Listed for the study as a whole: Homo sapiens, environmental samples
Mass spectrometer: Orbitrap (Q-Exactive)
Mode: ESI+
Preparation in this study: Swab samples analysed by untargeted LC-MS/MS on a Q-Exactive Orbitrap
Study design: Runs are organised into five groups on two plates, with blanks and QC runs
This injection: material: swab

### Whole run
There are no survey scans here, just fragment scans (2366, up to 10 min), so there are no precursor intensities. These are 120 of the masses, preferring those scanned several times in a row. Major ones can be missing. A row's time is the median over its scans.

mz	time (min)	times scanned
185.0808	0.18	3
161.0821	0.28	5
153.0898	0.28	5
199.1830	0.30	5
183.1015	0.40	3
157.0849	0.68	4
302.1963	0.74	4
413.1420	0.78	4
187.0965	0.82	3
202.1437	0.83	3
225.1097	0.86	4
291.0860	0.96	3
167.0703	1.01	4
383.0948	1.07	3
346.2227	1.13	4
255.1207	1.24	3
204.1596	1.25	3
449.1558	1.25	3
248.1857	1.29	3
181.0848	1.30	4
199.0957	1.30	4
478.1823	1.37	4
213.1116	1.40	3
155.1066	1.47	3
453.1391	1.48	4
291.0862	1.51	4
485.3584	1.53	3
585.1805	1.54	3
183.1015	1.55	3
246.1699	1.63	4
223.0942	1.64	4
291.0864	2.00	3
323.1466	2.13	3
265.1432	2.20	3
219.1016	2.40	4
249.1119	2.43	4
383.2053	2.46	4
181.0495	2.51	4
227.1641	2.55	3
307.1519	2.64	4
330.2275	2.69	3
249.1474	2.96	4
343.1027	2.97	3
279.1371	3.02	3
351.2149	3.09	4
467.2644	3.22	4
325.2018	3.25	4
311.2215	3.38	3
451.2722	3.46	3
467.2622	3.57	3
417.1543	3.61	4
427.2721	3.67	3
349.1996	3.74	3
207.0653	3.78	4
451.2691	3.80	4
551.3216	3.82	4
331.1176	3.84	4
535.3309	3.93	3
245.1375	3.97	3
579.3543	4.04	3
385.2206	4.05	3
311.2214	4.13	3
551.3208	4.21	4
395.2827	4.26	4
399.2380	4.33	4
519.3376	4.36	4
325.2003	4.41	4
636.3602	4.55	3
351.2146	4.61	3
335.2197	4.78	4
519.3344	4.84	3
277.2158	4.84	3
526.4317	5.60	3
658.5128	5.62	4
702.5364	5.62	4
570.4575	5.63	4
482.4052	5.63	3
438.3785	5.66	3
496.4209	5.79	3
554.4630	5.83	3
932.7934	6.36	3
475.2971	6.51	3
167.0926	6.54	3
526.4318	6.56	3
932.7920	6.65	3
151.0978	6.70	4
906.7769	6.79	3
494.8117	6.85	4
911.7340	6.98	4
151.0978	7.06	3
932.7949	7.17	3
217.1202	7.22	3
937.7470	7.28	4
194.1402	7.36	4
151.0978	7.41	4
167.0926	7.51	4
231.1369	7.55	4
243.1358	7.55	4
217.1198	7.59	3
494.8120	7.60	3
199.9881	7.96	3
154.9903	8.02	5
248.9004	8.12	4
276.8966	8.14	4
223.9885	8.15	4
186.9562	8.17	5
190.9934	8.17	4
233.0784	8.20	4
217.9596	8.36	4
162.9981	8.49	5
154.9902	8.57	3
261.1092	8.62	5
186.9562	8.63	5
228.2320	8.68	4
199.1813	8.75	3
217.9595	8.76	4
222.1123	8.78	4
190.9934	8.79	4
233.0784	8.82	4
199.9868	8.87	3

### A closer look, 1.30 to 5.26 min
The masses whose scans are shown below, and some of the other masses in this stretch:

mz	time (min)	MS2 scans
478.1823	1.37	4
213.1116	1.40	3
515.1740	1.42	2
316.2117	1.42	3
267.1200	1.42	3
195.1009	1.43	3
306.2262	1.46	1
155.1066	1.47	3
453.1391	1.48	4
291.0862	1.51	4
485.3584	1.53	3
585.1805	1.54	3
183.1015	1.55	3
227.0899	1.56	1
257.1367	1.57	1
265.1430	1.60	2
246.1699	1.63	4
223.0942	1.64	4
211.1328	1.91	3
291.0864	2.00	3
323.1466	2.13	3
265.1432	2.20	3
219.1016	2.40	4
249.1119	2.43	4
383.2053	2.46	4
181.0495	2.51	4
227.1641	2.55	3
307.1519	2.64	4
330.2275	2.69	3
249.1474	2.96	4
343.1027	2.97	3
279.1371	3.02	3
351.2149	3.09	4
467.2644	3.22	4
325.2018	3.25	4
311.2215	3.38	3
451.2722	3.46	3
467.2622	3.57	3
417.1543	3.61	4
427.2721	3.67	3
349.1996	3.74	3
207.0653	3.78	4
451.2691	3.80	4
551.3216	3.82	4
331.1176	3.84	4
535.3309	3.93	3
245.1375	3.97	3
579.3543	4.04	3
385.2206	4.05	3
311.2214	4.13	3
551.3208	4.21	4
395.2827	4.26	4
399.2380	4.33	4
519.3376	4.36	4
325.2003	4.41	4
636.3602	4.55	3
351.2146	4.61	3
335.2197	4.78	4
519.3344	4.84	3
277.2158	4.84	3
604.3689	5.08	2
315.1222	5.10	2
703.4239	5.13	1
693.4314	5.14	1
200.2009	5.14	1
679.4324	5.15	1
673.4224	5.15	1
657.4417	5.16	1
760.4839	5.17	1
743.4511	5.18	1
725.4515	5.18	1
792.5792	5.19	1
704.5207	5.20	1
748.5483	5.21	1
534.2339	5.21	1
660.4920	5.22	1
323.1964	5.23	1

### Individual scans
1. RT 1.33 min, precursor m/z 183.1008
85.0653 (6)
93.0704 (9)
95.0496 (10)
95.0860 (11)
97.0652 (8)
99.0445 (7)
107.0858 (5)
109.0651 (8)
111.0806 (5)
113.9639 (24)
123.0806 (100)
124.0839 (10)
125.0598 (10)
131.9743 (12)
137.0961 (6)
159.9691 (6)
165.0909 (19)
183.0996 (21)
Ion C10H15O3+, likely [M+H]+ of C10H14O3; structure open.
Peaks: 183.0996 C10H15O3+ precursor; 165.0909 C10H13O2+ (H2O lost); 137.0961 C9H13O+ (CH2O2 lost); 125.0598 C7H9O2+ (C3H6O lost); 111.0806 C7H11O+ (C3H4O2 lost); 109.0651 C7H9O+ (C3H6O2 lost); 107.0858 C8H11+ (C2H4O3 lost); 99.0445 C5H7O2+ (C5H8O lost); 97.0652 C6H9O+ (C4H6O2 lost); 95.0860 C7H11+ (C3H4O3 lost); 95.0496 C6H7O+ (C4H8O2 lost); 93.0704 C7H9+ (C3H6O3 lost); 85.0653 C5H9O+ (C5H6O2 lost)

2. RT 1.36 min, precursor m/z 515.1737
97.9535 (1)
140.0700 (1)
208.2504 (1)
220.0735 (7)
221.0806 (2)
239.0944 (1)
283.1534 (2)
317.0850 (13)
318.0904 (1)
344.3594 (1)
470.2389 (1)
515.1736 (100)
Ion C21H32NaO13+, likely [M+Na]+ of C21H32O13; structure open.
Peaks: 515.1736 C21H32NaO13+ precursor; 317.0850 C11H18NaO9+; 283.1534 C15H23O5+; 221.0806 C12H13O4+; 220.0735 C12H12O4+•

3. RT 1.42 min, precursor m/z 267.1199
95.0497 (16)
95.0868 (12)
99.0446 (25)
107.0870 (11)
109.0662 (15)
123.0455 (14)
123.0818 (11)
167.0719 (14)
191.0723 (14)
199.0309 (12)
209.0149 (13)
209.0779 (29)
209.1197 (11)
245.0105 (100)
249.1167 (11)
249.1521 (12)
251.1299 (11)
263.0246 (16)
Small ions: 99.0446 C5H7O2+, 95.0497 C6H7O+.

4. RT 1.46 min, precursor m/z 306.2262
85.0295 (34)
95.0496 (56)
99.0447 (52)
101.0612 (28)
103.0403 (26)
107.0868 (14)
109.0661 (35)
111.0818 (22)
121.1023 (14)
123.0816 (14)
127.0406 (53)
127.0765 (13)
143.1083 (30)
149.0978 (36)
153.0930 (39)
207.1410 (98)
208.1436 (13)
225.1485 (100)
Small ions: 99.0447 C5H7O2+, 95.0496 C6H7O+.

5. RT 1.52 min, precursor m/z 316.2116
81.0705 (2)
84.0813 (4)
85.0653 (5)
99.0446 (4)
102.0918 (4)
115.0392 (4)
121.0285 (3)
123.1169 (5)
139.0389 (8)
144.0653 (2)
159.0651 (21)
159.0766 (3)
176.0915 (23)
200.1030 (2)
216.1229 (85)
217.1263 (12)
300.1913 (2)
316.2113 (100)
[M+H]+ of C16H29NO5; best candidate, uncertain: COC(=O)CCC(=O)OCCN1C(C)(C)CC(O)CC1(C)C.
Peaks: 316.2113 C16H30NO5+ precursor; 216.1229 C10H18NO4+; 176.0915 C7H14NO4+; 159.0651 C7H11O4+; 139.0389 C7H7O3+; 123.1169 C9H15+; 115.0392 C5H7O3+; 102.0918 C5H12NO+; 99.0446 C5H7O2+; 85.0653 C5H9O+; 84.0813 C5H10N+
Chance of each structure for C16H29NO5 [M+H]+: COC(=O)CCC(=O)OCCN1C(C)(C)CC(O)CC1(C)C: 0.64; C=C(CC(=O)OC)OOCCN1C(C)(C)CC(O)CC1(C)C: 0.06; COC(=O)CCC(=O)OCCN1C(C)(C)CCC(O)C1(C)C: 0.03; none of these: 0.27

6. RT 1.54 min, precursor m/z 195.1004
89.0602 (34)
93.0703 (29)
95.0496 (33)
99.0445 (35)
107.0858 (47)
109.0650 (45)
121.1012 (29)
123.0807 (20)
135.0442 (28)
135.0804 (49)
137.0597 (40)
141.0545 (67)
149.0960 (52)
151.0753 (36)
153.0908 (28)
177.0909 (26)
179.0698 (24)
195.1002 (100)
Neutral losses: H2O to 177.0909, C2H2O to 153.0908. Small ions: 109.0650 C7H9O+, 107.0858 C8H11+, 99.0445 C5H7O2+, 95.0496 C6H7O+, 93.0703 C7H9+, 89.0602 C4H9O2+. Possible markers: 89.0602 (polyethylene glycol unit).

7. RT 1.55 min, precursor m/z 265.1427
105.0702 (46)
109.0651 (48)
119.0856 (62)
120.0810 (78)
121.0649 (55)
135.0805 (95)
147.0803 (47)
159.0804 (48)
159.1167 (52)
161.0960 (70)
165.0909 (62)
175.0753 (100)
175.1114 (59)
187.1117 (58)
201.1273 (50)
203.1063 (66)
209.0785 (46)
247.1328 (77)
Neutral losses: H2O to 247.1328, CH2O2 + H2O to 201.1273, C6H10O4 to 119.0856. Small ions: 159.1167 C12H15+, 121.0649 C8H9O+, 120.0810 C8H10N+, 119.0856 C9H11+, 109.0651 C7H9O+, 105.0702 C8H9+. Possible markers: 120.0810 (phenylalanine immonium).

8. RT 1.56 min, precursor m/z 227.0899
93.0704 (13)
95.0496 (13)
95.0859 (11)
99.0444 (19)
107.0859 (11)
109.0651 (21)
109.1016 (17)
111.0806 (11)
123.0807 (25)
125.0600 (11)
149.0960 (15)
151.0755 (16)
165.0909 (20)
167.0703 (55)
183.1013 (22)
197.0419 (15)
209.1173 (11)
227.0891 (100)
Neutral losses: CO2 to 183.1013. Small ions: 125.0600 C7H9O2+, 111.0806 C7H11O+, 109.1016 C8H13+, 109.0651 C7H9O+, 107.0859 C8H11+, 99.0444 C5H7O2+, 95.0859 C7H11+, 95.0496 C6H7O+.

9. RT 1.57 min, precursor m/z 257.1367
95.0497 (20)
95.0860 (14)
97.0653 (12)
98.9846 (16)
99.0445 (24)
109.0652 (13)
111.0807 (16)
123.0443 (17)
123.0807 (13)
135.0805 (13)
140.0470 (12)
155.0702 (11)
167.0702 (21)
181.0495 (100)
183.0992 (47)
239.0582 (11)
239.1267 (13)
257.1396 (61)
Best ion formula, uncertain: C13H21O5+. Another ion of the same compound would help confirm this.
Peaks: 257.1396 C13H21O5+ precursor; 167.0702 C9H11O3+ (C4H10O2 lost); 155.0702 C8H11O3+; 140.0470 C7H8O3+•; 123.0443 C7H7O2+; 111.0807 C7H11O+; 109.0652 C7H9O+; 99.0445 C5H7O2+; 97.0653 C6H9O+; 95.0860 C7H11+; 95.0497 C6H7O+

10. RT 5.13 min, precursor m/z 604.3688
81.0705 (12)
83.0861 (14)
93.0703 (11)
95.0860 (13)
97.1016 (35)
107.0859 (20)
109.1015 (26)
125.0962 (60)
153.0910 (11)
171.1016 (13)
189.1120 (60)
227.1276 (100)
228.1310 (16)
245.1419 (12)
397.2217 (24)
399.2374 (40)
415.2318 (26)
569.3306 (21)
Best ion formula, uncertain: C30H54NO11+.
Peaks: 569.3306 C30H49O10+ (H2O + NH3 lost); 415.2318 C21H35O8+; 399.2374 C21H35O7+; 397.2217 C21H33O7+; 245.1419 C15H19NO2+•; 227.1276 C12H19O4+; 189.1120 C9H17O4+; 171.1016 C9H15O3+; 153.0910 C9H13O2+; 109.1015 C8H13+; 107.0859 C8H11+; 97.1016 C7H13+; 95.0860 C7H11+; 93.0703 C7H9+; 83.0861 C6H11+; 81.0705 C6H9+

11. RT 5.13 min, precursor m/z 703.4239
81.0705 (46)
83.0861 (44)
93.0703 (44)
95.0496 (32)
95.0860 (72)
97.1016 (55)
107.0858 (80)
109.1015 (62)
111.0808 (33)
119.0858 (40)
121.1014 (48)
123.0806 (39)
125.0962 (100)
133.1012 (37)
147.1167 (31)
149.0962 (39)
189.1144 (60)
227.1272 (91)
Small ions: 147.1167 C11H15+, 133.1012 C10H13+, 119.0858 C9H11+, 111.0808 C7H11O+, 109.1015 C8H13+, 107.0858 C8H11+, 97.1016 C7H13+, 95.0860 C7H11+, 95.0496 C6H7O+, 93.0703 C7H9+, 83.0861 C6H11+, 81.0705 C6H9+. Tentative formulas, best first: C36H63O13+, score 0.17.

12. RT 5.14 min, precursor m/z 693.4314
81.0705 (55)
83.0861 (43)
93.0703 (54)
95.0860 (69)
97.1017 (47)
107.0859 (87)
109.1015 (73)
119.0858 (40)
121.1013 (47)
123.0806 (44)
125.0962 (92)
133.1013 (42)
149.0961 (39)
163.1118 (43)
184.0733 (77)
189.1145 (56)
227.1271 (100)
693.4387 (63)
Small ions: 133.1013 C10H13+, 119.0858 C9H11+, 109.1015 C8H13+, 107.0859 C8H11+, 97.1017 C7H13+, 95.0860 C7H11+, 93.0703 C7H9+, 83.0861 C6H11+, 81.0705 C6H9+. Tentative formulas, best first: C37H61N2O10+, score 0.12.

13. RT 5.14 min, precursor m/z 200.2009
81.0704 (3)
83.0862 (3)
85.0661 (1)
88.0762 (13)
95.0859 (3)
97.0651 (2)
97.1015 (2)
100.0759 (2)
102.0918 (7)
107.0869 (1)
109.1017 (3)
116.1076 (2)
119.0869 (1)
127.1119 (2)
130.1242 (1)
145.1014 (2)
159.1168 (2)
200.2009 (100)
[M+H]+ of C12H25NO; probably Dodecanamide, CCCCCCCCCCCC(N)=O or a near isomer.
Peaks: 200.2009 C12H26NO+ precursor; 127.1119 C8H15O+ (C4H11N lost); 116.1076 C6H14NO+ (C6H12 lost); 109.1017 C8H13+; 102.0918 C5H12NO+ (C7H14 lost); 100.0759 C5H10NO+; 97.1015 C7H13+; 97.0651 C6H9O+; 95.0859 C7H11+; 88.0762 C4H10NO+; 83.0862 C6H11+; 81.0704 C6H9+

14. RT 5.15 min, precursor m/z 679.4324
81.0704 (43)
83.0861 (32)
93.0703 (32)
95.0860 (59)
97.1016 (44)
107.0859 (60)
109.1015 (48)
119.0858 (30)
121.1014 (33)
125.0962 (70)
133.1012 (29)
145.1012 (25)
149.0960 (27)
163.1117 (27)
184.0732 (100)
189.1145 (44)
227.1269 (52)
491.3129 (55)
Small ions: 145.1012 C11H13+, 133.1012 C10H13+, 119.0858 C9H11+, 109.1015 C8H13+, 107.0859 C8H11+, 97.1016 C7H13+, 95.0860 C7H11+, 93.0703 C7H9+, 83.0861 C6H11+, 81.0704 C6H9+.

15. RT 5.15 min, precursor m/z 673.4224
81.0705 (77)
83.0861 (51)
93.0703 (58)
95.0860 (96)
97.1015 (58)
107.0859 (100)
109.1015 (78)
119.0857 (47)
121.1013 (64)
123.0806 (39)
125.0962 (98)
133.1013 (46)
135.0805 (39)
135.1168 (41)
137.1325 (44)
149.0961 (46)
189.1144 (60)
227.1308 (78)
Small ions: 137.1325 C10H17+, 135.1168 C10H15+, 133.1013 C10H13+, 119.0857 C9H11+, 109.1015 C8H13+, 107.0859 C8H11+, 97.1015 C7H13+, 95.0860 C7H11+, 93.0703 C7H9+, 83.0861 C6H11+, 81.0705 C6H9+.

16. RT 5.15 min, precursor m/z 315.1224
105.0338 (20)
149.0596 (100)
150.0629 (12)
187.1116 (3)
[M+H]+ of C18H18O5; probably Diethylene glycol dibenzoate, O=C(OCCOCCOC(=O)c1ccccc1)c1ccccc1 or a near isomer.
Peaks: 149.0596 C9H9O2+; 105.0338 C7H5O+
Chance of each structure for C18H18O5 [M+H]+: Diethylene glycol dibenzoate, O=C(OCCOCCOC(=O)c1ccccc1)c1ccccc1: 0.42; none of these: 0.58

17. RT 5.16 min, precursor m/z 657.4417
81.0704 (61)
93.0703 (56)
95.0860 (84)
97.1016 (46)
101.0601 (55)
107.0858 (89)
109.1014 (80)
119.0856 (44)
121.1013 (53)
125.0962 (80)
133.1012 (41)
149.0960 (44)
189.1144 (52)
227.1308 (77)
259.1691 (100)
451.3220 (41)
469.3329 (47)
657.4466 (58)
[M+H]+ of C32H64O13; best candidate, uncertain: CCCCCCCCCC(=O)OCCOCCOCCOCCOCCOCCOCCOCCOCCOCCOCCO. A better scan would help confirm this.
Peaks: 657.4466 C32H65O13+ precursor; 259.1691 C17H23O2+; 133.1012 C10H13+; 119.0856 C9H11+; 109.1014 C8H13+; 107.0858 C8H11+; 101.0601 C5H9O2+; 97.1016 C7H13+; 95.0860 C7H11+; 93.0703 C7H9+; 81.0704 C6H9+
Chance of each structure for C32H64O13 [M+H]+: CCCCCCCCCC(=O)OCCOCCOCCOCCOCCOCCOCCOCCOCCOCCOCCO: 0.65; none of these: 0.35

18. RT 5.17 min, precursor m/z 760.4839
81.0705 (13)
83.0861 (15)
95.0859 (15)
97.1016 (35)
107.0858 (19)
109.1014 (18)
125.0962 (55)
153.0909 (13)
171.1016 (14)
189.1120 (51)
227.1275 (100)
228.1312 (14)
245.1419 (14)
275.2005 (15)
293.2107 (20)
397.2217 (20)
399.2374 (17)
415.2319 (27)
Ion C39H70NO13+, likely [M+NH4]+ of C39H66O13; structure open.
Peaks: 415.2319 C21H35O8+; 399.2374 C21H35O7+; 397.2217 C21H33O7+; 293.2107 C18H29O3+; 275.2005 C18H27O2+; 245.1419 C15H19NO2+•; 227.1275 C12H19O4+; 189.1120 C9H17O4+; 171.1016 C9H15O3+; 153.0909 C9H13O2+; 109.1014 C8H13+; 107.0858 C8H11+; 97.1016 C7H13+; 95.0859 C7H11+; 83.0861 C6H11+; 81.0705 C6H9+

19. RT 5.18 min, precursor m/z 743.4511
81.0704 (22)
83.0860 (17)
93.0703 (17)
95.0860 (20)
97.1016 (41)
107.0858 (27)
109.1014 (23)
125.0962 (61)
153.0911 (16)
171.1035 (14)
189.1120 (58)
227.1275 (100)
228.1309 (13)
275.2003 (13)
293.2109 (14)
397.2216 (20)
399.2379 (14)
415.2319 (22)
Small ions: 109.1014 C8H13+, 107.0858 C8H11+, 97.1016 C7H13+, 95.0860 C7H11+, 93.0703 C7H9+, 83.0860 C6H11+, 81.0704 C6H9+. Tentative formulas, best first: C46H63O8+, score 0.46.

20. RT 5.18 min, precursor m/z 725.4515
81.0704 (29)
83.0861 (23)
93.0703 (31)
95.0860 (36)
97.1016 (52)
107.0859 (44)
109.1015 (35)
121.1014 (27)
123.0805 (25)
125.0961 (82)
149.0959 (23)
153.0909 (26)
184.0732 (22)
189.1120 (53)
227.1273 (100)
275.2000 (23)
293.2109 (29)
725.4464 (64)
Small ions: 109.1015 C8H13+, 107.0859 C8H11+, 97.1016 C7H13+, 95.0860 C7H11+, 93.0703 C7H9+, 83.0861 C6H11+, 81.0704 C6H9+.

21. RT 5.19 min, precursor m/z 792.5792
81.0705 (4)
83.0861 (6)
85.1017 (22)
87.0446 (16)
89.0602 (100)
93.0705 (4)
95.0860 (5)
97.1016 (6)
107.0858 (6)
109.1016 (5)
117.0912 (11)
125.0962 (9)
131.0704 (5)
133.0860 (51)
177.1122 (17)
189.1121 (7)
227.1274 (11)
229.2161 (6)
Small ions: 117.0912 C6H13O2+, 107.0858 C8H11+, 97.1016 C7H13+, 89.0602 C4H9O2+, 87.0446 C4H7O2+, 85.1017 C6H13+, 83.0861 C6H11+. Possible markers: 89.0602 (polyethylene glycol unit).

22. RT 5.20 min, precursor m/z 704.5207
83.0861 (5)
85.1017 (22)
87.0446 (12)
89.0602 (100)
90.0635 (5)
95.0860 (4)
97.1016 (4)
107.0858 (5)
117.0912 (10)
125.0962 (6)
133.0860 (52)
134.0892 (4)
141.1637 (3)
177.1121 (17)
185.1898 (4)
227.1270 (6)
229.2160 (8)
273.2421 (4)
Tentative formulas, best first: C38H75NO8P+, score 0.86. Top candidate: [M+H]+ of C38H74NO8P. Under C38H75NO8P+: peaks explained: 273.2421 C16H33O3+, 229.2160 C14H29O2+, 227.1270 C12H19O4+, 117.0912 C6H13O2+, 107.0858 C8H11+, 97.1016 C7H13+, 87.0446 C4H7O2+, 85.1017 C6H13+, 83.0861 C6H11+.

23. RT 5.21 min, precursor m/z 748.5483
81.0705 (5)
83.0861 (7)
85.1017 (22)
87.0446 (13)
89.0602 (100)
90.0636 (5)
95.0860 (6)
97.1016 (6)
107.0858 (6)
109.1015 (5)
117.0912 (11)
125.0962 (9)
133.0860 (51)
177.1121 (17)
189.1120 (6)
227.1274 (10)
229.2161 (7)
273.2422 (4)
Tentative formulas, best first: C40H79NO9P+, score 0.75. Top candidate: [M+H]+ of C40H78NO9P. Under C40H79NO9P+: peaks explained: 273.2422 C16H33O3+, 229.2161 C14H29O2+, 227.1274 C12H19O4+, 189.1120 C9H17O4+, 117.0912 C6H13O2+, 109.1015 C8H13+, 107.0858 C8H11+, 97.1016 C7H13+, 95.0860 C7H11+, 87.0446 C4H7O2+, 85.1017 C6H13+, 83.0861 C6H11+, 81.0705 C6H9+.

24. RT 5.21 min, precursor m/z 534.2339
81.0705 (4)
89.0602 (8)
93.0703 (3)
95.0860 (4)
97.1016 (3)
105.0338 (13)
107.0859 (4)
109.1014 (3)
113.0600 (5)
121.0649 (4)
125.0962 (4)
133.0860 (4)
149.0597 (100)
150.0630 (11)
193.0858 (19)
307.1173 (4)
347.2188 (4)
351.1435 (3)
Ion C27H36NO10+, likely [M+NH4]+ of C27H32O10; structure open. Class: Benzene and substituted derivatives.
Peaks: 193.0858 C11H13O3+; 149.0597 C9H9O2+; 133.0860 C6H13O3+; 113.0600 C6H9O2+; 105.0338 C7H5O+; 95.0860 C7H11+; 89.0602 C4H9O2+
Chance of each structure for C27H32O10 [M+NH4]+: O=C(CCCC(=O)OCCOCCOC(=O)c1ccccc1)OCCOCCOC(=O)c1ccccc1 (in silico): 0.17; CC(CC(=O)OCCOCCOC(=O)c1ccccc1)C(=O)OCCOCCOC(=O)c1ccccc1 (in silico): 0.03; none of these: 0.80

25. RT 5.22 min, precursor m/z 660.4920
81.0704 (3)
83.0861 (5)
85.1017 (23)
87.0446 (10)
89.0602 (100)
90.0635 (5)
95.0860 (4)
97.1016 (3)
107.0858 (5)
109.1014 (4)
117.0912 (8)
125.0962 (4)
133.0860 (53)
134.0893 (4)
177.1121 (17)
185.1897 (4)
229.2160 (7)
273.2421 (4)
[M+NH4]+ of C32H66O12; a weak lead is CCCCCCCCCCOCCOCCOCCOCCOCCOCCOCCOCCOCCOCCOCCO or something close to it. Class: Organooxygen compounds.
Peaks: 273.2421 C16H33O3+; 229.2160 C14H29O2+; 177.1121 C8H17O4+; 133.0860 C6H13O3+; 117.0912 C6H13O2+; 109.1014 C8H13+; 107.0858 C8H11+; 95.0860 C7H11+; 89.0602 C4H9O2+; 87.0446 C4H7O2+; 85.1017 C6H13+; 83.0861 C6H11+

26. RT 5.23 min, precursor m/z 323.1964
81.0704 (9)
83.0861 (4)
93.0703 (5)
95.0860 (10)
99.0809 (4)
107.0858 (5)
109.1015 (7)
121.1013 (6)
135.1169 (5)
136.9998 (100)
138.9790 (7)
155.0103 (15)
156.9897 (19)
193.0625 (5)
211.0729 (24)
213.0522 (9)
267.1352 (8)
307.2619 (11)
Composition C17H27N2O4+; not identified further. A better scan would help confirm this. Some main peaks are unassigned, so the spectrum may be mixed.

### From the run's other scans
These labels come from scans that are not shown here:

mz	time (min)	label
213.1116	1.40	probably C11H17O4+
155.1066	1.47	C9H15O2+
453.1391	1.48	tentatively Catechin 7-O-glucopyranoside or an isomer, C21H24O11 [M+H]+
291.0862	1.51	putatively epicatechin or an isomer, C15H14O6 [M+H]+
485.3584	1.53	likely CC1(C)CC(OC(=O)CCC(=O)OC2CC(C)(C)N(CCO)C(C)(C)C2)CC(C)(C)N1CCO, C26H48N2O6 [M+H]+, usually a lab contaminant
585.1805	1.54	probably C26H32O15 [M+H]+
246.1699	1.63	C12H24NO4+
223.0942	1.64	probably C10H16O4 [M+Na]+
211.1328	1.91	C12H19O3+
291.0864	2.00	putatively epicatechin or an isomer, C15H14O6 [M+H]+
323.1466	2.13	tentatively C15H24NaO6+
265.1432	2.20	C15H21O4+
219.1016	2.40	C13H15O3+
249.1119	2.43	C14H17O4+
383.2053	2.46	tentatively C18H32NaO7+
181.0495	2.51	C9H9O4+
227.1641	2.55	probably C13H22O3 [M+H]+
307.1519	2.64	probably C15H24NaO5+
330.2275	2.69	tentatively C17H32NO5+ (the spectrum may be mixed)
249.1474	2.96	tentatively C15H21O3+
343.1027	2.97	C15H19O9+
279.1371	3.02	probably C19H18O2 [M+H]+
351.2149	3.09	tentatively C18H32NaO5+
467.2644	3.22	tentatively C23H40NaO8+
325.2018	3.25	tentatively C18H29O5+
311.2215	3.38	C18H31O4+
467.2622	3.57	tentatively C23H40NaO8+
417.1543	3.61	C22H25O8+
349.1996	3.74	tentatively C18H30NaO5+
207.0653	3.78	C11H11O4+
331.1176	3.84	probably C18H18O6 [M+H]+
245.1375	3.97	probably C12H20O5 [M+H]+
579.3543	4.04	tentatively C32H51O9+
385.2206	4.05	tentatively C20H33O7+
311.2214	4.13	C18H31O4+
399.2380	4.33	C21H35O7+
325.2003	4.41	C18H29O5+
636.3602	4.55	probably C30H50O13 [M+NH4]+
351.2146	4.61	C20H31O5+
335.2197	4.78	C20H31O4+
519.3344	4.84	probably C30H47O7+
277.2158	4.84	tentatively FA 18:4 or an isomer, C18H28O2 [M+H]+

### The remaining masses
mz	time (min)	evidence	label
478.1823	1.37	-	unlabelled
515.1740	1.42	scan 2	probably C21H32O13 [M+Na]+
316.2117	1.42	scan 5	tentatively COC(=O)CCC(=O)OCCN1C(C)(C)CC(O)CC1(C)C, C16H29NO5 [M+H]+, usually a lab contaminant
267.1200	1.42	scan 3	unlabelled
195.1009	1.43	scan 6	unlabelled
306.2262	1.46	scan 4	unlabelled
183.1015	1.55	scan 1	probably C10H14O3 [M+H]+
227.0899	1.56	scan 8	unlabelled
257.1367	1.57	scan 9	tentatively C13H21O5+
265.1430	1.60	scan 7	unlabelled
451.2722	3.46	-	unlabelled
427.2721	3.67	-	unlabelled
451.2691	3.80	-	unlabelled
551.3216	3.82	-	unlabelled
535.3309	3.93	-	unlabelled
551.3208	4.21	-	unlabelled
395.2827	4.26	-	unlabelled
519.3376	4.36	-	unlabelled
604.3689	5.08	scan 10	tentatively C30H54NO11+
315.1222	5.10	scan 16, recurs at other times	likely Diethylene glycol dibenzoate or an isomer, C18H18O5 [M+H]+, usually a lab contaminant (perhaps background, or a peak's tail)
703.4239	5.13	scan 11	unlabelled
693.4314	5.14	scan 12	unlabelled
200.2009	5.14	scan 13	likely Dodecanamide or an isomer, C12H25NO [M+H]+, usually a lab contaminant
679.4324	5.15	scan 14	unlabelled
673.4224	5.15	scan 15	unlabelled
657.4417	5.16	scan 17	tentatively CCCCCCCCCC(=O)OCCOCCOCCOCCOCCOCCOCCOCCOCCOCCOCCO, C32H64O13 [M+H]+, usually a lab contaminant
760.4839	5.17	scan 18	probably C39H66O13 [M+NH4]+
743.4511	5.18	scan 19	unlabelled
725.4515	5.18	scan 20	unlabelled
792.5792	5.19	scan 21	unlabelled
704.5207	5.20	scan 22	unlabelled
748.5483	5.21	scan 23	unlabelled
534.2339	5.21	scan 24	probably C27H32O10 [M+NH4]+
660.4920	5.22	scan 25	tentatively CCCCCCCCCCOCCOCCOCCOCCOCCOCCOCCOCCOCCOCCOCCO or an isomer, C32H66O12 [M+NH4]+, usually a lab contaminant
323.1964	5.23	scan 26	probably C17H27N2O4+ (the spectrum may be mixed)